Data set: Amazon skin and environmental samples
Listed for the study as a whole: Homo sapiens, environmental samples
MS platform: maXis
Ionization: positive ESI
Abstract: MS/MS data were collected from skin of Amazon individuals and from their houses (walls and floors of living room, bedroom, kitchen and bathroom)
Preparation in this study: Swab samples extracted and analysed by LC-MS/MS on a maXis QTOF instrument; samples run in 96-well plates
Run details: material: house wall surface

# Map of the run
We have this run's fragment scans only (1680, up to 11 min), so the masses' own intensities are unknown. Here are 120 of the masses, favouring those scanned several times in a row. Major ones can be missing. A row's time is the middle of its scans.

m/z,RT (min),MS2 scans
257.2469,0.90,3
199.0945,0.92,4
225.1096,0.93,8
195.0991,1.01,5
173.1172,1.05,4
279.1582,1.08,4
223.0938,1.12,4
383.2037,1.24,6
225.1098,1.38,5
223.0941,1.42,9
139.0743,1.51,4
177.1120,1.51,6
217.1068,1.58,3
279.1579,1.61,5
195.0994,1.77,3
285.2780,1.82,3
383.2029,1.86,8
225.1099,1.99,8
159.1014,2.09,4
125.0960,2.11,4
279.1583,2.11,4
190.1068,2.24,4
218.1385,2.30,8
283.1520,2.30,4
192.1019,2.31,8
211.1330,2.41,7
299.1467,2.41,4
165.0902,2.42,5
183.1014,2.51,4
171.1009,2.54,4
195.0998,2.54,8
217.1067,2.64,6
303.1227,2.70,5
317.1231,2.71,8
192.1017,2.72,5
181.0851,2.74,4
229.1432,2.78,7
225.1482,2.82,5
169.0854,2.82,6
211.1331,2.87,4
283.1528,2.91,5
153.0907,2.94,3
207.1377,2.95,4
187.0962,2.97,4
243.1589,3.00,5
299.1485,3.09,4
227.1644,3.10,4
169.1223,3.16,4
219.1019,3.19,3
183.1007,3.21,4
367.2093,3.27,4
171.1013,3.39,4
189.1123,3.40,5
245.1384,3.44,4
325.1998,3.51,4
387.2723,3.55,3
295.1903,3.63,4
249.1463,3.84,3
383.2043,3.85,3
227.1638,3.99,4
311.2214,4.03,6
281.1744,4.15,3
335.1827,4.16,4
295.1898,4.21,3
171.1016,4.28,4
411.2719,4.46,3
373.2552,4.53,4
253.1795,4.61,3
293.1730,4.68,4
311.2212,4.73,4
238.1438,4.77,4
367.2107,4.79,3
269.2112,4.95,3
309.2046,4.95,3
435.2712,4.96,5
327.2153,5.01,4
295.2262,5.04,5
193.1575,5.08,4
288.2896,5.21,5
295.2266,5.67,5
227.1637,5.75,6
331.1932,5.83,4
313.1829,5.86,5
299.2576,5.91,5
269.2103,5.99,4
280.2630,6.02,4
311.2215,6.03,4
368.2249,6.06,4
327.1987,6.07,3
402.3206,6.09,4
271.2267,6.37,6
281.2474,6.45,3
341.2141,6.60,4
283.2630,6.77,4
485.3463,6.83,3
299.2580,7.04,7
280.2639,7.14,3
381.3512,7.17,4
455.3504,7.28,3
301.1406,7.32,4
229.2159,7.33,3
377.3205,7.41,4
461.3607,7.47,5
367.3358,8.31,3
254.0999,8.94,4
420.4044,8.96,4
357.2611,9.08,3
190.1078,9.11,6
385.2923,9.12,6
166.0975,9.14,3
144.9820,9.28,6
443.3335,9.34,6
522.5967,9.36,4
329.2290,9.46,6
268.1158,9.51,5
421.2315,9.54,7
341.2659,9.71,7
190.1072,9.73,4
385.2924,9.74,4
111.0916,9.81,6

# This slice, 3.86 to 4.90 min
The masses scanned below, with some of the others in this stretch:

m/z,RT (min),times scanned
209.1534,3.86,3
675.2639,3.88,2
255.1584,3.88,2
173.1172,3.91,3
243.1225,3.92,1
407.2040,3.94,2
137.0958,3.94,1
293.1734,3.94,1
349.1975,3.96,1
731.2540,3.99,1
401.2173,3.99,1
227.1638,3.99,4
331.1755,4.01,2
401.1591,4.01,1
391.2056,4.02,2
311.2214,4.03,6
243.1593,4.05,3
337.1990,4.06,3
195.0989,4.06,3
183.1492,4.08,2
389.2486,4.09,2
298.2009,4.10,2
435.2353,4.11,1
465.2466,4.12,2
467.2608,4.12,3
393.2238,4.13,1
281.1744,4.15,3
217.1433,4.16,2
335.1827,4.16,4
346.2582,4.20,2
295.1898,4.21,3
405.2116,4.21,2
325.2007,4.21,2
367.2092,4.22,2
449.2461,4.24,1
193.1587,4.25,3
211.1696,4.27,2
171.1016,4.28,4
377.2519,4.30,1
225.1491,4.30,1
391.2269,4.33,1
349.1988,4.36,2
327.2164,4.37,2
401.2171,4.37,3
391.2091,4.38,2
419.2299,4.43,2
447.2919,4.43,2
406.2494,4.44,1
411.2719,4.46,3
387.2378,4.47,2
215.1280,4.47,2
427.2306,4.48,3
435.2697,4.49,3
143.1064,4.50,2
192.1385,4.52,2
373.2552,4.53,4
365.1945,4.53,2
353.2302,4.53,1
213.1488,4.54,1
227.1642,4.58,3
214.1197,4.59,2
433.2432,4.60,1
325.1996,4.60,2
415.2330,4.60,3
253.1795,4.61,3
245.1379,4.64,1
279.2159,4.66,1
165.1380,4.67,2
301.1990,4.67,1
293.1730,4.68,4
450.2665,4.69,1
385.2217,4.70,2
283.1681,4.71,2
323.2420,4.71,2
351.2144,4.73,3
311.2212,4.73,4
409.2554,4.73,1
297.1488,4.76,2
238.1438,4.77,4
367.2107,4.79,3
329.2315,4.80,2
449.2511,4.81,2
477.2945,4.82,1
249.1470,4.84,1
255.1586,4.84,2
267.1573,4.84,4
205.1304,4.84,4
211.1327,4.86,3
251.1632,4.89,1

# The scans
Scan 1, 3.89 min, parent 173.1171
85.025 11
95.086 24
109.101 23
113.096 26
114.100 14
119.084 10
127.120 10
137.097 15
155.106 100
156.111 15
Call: C9H17O3+; most likely C9H16O3 as [M+H]+. No structure assigned. Confidence 0.78.
Peak assignments:
  155.106 C9H15O2+ loss of H2O
  137.097 C9H13O+ loss of 2 H2O
  113.096 C7H13O+ loss of C2H4O2
  109.101 C8H13+ loss of CH2O2 + H2O
  95.086 C7H11+ loss of C2H6O3

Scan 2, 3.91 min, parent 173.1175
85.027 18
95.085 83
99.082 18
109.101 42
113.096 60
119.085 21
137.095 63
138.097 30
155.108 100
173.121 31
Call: The ion is C9H17O3+. A better scan would help confirm this.

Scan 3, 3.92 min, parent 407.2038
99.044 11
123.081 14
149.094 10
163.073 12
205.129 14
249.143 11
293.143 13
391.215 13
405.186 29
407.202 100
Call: Best ion formula, uncertain: C20H32NaO7+. The call may need more than this one scan.

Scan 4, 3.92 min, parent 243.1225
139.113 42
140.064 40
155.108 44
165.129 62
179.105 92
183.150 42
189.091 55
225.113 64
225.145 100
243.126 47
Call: Best ion formula, uncertain: C12H19O5+. Much of the strong signal is not assigned to this ion.

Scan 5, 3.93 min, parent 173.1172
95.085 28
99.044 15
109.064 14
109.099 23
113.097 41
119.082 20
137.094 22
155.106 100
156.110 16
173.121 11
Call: C9H17O3+; most likely C9H16O3 as [M+H]+. No structure assigned. Confidence 0.83. Class: Lactones.
Peak assignments:
  155.106 C9H15O2+ loss of H2O
  113.097 C7H13O+ loss of C2H4O2
  109.064 C7H9O+
  99.044 C5H7O2+ loss of C4H10O
  95.085 C7H11+ loss of C2H6O3

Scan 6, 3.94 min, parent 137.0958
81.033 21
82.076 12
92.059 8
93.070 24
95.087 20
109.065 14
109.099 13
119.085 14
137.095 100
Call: Comes out with scan 1, and the two masses fit one molecule, C9H16O3, as [M+H]+ there and [M+H-2H2O]+ here. That would make the ion C9H13O+.
Candidates for C9H12O [M+H]+, with the chance of each:
  0.08 2-(4-methylcyclohexa-1,5-dien-1-yl)acetaldehyde, CC1C=CC(CC=O)=CC1
  0.05 3-methylidenebicyclo[2.2.2]octan-2-one, C=C1C(=O)C2CCC1CC2
  0.04 4-prop-1-en-2-ylcyclohex-2-en-1-one, C=C(C)C1C=CC(=O)CC1 (in silico)
  0.83 other
Peak assignments:
  137.095 C9H13O+ precursor
  119.085 C9H11+ loss of H2O
  109.065 C7H9O+ loss of C2H4
  93.070 C7H9+ loss of C2H4O
  81.033 C5H5O+ loss of C4H8

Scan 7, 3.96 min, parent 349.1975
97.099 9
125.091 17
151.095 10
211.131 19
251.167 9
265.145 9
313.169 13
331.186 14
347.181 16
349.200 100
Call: Best ion formula, uncertain: C18H30NaO5+. Another ion of the same compound would help confirm this.

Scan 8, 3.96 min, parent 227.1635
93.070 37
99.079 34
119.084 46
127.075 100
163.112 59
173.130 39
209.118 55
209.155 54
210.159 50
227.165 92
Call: Best ion formula, uncertain: C13H23O3+.

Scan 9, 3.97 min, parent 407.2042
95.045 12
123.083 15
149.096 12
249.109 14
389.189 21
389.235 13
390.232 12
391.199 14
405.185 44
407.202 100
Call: Best ion formula, uncertain: C20H32NaO7+. The call may need more than this one scan.

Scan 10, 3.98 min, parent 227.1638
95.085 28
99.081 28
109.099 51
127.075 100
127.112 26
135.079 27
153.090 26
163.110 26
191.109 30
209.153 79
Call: The ion is C13H23O3+.

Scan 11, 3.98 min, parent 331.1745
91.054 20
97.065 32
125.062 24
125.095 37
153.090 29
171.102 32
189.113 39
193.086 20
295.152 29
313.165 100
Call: Best ion formula, uncertain: C16H27O7+. The call may need more than this one scan.

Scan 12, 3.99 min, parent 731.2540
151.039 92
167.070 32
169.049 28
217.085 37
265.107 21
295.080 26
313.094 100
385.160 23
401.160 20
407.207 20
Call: Best ion formula, uncertain: C36H43O16+. Confidence 0.56.
Peak assignments:
  407.207 C22H31O7+
  401.160 C22H25O7+
  385.160 C29H21O+
  295.080 C14H15O7+
  265.107 C14H17O5+
  217.085 C13H13O3+
  169.049 C8H9O4+
  167.070 C9H11O3+
  151.039 C8H7O3+

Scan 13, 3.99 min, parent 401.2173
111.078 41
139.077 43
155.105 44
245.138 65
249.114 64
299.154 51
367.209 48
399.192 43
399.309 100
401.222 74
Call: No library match. No confident formula.

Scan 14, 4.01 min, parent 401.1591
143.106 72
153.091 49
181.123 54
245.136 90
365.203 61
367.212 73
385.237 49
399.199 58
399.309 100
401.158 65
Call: Best ion formula, uncertain: C22H25O7+. A better scan would help confirm this.

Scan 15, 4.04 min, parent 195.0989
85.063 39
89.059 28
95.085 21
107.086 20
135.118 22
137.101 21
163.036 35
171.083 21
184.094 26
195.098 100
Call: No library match. No confident formula. By mass alone: 95.085 C7H11+, 89.059 C4H9O2+. Possible markers: 89.059 (polyethylene glycol unit).

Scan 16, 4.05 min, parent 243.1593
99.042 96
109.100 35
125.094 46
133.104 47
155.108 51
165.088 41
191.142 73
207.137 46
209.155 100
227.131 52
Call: Best ion formula, uncertain: C13H23O4+. Much of the strong signal is not assigned to this ion.

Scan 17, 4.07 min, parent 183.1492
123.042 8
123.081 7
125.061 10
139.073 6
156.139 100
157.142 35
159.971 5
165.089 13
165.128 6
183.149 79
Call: C10H19N2O+; most likely C10H18N2O as [M+H]+. No structure assigned. Confidence 0.81.
Peak assignments:
  183.149 C10H19N2O+ precursor
  156.139 C9H18NO+ loss of HCN
  123.081 C8H11O+ loss of C2H8N2

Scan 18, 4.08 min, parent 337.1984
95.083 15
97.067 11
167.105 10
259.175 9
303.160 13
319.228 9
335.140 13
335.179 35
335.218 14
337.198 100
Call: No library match. No confident formula.

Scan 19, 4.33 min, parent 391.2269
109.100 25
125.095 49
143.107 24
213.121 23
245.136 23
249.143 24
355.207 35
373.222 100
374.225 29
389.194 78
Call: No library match. No confident formula. By mass alone: 143.107 C8H15O2+.

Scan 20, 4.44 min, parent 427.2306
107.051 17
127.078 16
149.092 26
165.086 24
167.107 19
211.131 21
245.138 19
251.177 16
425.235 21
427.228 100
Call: The ion is C20H36NaO8+. Another ion of the same compound would help confirm this.

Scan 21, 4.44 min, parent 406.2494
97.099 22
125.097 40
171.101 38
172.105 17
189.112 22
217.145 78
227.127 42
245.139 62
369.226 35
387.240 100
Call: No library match. No confident formula. By mass alone: 125.097 C8H13O+.

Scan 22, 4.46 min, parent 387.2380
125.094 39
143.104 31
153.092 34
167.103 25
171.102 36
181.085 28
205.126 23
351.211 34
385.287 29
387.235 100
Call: Best ion formula, uncertain: C20H35O7+. A better scan would help confirm this. Much of the strong signal is not assigned to this ion.

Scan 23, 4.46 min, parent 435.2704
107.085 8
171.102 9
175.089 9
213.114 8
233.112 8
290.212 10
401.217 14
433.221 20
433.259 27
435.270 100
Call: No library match. No confident formula. By mass alone: 171.102 C9H15O3+.

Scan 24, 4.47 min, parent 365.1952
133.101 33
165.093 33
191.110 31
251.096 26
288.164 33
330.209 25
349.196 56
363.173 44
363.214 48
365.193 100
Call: Best ion formula, uncertain: C18H30NaO6+. Another ion of the same compound would help confirm this. Much of the strong signal is not assigned to this ion.

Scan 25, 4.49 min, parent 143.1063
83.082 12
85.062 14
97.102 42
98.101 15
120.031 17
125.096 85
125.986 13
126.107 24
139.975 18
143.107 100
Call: The ion is C8H15O2+. A better scan would help confirm this.

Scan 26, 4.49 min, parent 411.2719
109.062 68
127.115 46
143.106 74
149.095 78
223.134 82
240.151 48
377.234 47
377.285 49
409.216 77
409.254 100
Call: Best ion formula, uncertain: C23H39O6+. A better scan would help confirm this. Much of the strong signal is not assigned to this ion.

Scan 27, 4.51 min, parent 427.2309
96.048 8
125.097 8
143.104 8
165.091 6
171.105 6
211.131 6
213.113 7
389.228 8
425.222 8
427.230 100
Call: Best ion formula, uncertain: C20H36NaO8+.

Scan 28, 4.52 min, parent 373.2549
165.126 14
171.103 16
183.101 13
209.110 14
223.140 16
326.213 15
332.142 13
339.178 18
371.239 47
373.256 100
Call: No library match. No confident formula.

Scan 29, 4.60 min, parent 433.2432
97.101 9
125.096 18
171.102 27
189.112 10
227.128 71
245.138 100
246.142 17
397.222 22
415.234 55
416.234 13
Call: Best ion formula, uncertain: C21H37O9+.
Peak assignments:
  415.234 C21H35O8+ loss of H2O
  397.222 C21H33O7+ loss of 2 H2O
  245.138 C12H21O5+
  227.128 C12H19O4+
  189.112 C9H17O4+
  171.102 C9H15O3+
  125.096 C8H13O+
  97.101 C7H13+

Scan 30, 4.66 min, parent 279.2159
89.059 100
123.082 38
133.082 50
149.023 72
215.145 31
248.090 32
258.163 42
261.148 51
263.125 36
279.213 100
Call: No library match. No confident formula. By mass alone: 89.059 C4H9O2+. Possible markers: 89.059 (polyethylene glycol unit).

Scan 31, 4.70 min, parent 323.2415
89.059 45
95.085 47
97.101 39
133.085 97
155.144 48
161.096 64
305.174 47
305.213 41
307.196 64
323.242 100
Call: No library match. No confident formula. By mass alone: 97.101 C7H13+, 89.059 C4H9O2+. Possible markers: 89.059 (polyethylene glycol unit).

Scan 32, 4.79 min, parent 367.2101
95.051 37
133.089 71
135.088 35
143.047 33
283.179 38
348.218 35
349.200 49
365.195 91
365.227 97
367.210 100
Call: Best ion formula, uncertain: C18H32NaO6+. The call may need more than this one scan. Much of the strong signal is not assigned to this ion.

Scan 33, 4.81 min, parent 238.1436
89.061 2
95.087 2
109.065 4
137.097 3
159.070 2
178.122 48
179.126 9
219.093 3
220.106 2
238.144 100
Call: C13H20NO3+; most likely C13H19NO3 as [M+H]+. No structure assigned. Confidence 0.77.
Peak assignments:
  238.144 C13H20NO3+ precursor
  178.122 C11H16NO+ loss of C2H4O2
  109.065 C7H9O+

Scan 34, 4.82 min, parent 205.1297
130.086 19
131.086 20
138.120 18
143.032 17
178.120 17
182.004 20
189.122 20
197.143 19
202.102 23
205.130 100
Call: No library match. No confident formula. Neutral losses: HCN to 178.120.

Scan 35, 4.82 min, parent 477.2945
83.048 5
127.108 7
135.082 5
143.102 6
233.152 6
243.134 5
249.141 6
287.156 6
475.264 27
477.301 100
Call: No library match. No confident formula.

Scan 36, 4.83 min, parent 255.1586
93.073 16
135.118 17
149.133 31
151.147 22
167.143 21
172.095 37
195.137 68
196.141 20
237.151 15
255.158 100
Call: Best ion formula, uncertain: C14H23O4+.

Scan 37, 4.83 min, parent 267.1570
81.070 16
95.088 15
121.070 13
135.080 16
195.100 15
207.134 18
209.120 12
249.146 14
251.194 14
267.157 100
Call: Best ion formula, uncertain: C13H24NaO4+. A better scan would help confirm this.

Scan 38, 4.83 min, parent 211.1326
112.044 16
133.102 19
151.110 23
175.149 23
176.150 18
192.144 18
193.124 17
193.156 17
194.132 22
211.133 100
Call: The ion is C12H19O3+.

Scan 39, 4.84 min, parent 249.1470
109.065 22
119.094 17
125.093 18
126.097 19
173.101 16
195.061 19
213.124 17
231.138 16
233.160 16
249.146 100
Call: Best ion formula, uncertain: C13H22NaO3+. A better scan would help confirm this.

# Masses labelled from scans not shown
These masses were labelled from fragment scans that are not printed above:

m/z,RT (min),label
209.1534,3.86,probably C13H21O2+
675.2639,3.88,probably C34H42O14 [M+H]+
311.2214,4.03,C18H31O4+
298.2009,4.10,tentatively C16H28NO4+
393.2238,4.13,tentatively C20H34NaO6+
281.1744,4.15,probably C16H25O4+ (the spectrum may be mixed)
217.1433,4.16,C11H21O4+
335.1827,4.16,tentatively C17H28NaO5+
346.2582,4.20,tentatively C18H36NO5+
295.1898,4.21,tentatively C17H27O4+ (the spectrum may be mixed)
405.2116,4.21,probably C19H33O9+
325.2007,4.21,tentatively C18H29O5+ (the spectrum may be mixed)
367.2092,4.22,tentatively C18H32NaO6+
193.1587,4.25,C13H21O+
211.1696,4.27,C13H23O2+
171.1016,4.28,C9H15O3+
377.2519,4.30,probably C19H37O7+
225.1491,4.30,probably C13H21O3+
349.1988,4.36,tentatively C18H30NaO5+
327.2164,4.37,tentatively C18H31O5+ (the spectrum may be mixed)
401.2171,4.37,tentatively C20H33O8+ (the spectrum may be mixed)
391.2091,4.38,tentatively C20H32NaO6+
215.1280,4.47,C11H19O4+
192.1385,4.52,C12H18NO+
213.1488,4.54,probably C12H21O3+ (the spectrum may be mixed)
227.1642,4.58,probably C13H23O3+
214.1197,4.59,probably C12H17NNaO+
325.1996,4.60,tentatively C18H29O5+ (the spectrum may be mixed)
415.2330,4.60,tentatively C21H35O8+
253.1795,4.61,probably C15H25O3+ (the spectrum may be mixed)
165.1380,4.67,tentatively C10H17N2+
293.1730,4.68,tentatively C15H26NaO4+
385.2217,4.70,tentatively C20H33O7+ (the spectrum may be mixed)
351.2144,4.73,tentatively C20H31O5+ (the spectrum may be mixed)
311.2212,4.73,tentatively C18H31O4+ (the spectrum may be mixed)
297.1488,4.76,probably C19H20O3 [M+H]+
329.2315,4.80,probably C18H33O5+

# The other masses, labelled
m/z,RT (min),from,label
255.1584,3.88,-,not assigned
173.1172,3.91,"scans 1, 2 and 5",probably C9H16O3 [M+H]+
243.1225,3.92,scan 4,tentatively C12H19O5+ (the spectrum may be mixed)
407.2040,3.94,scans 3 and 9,tentatively C20H32NaO7+
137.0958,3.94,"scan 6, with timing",probably [M+H-2H2O]+ of the molecule that gives 173.1172 (C9H16O3)
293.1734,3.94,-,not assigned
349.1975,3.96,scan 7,tentatively C18H30NaO5+
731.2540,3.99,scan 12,tentatively C36H43O16+
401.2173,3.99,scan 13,not assigned
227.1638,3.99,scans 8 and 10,tentatively C13H23O3+
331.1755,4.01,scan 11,tentatively C16H27O7+
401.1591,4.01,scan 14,tentatively C22H25O7+
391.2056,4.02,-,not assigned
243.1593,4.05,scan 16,tentatively C13H23O4+ (the spectrum may be mixed)
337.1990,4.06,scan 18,not assigned
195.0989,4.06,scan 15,not assigned
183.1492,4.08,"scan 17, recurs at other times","probably C10H18N2O [M+H]+ (perhaps background, or a peak's tail)"
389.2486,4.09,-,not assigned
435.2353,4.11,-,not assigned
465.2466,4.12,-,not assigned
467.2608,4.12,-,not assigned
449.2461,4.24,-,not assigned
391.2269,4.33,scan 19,not assigned
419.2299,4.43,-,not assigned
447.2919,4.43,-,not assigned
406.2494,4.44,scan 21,not assigned
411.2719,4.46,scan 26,tentatively C23H39O6+ (the spectrum may be mixed)
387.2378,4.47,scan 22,tentatively C20H35O7+ (the spectrum may be mixed)
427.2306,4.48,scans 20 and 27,probably C20H36NaO8+
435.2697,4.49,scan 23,not assigned
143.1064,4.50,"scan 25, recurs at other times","probably C8H15O2+ (perhaps background, or a peak's tail)"
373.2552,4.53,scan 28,not assigned
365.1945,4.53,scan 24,tentatively C18H30NaO6+ (the spectrum may be mixed)
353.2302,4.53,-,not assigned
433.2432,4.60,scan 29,tentatively C21H37O9+
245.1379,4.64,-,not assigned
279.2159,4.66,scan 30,not assigned
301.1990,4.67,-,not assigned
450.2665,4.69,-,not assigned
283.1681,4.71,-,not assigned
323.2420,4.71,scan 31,not assigned
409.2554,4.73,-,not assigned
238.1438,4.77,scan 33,probably C13H19NO3 [M+H]+
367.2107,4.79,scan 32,tentatively C18H32NaO6+ (the spectrum may be mixed)
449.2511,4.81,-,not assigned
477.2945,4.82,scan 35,not assigned
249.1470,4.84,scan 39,tentatively C13H22NaO3+
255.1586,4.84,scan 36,tentatively C14H23O4+
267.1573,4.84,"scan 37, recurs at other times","tentatively C13H24NaO4+ (perhaps background, or a peak's tail)"
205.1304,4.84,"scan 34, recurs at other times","not assigned (perhaps background, or a peak's tail)"
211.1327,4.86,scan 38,probably C12H19O3+
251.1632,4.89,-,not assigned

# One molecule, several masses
- At 3.91 min, 2 masses probably come from one molecule, C9H16O3: 173.1172 [M+H]+ and 137.0958 [M+H-2H2O]+.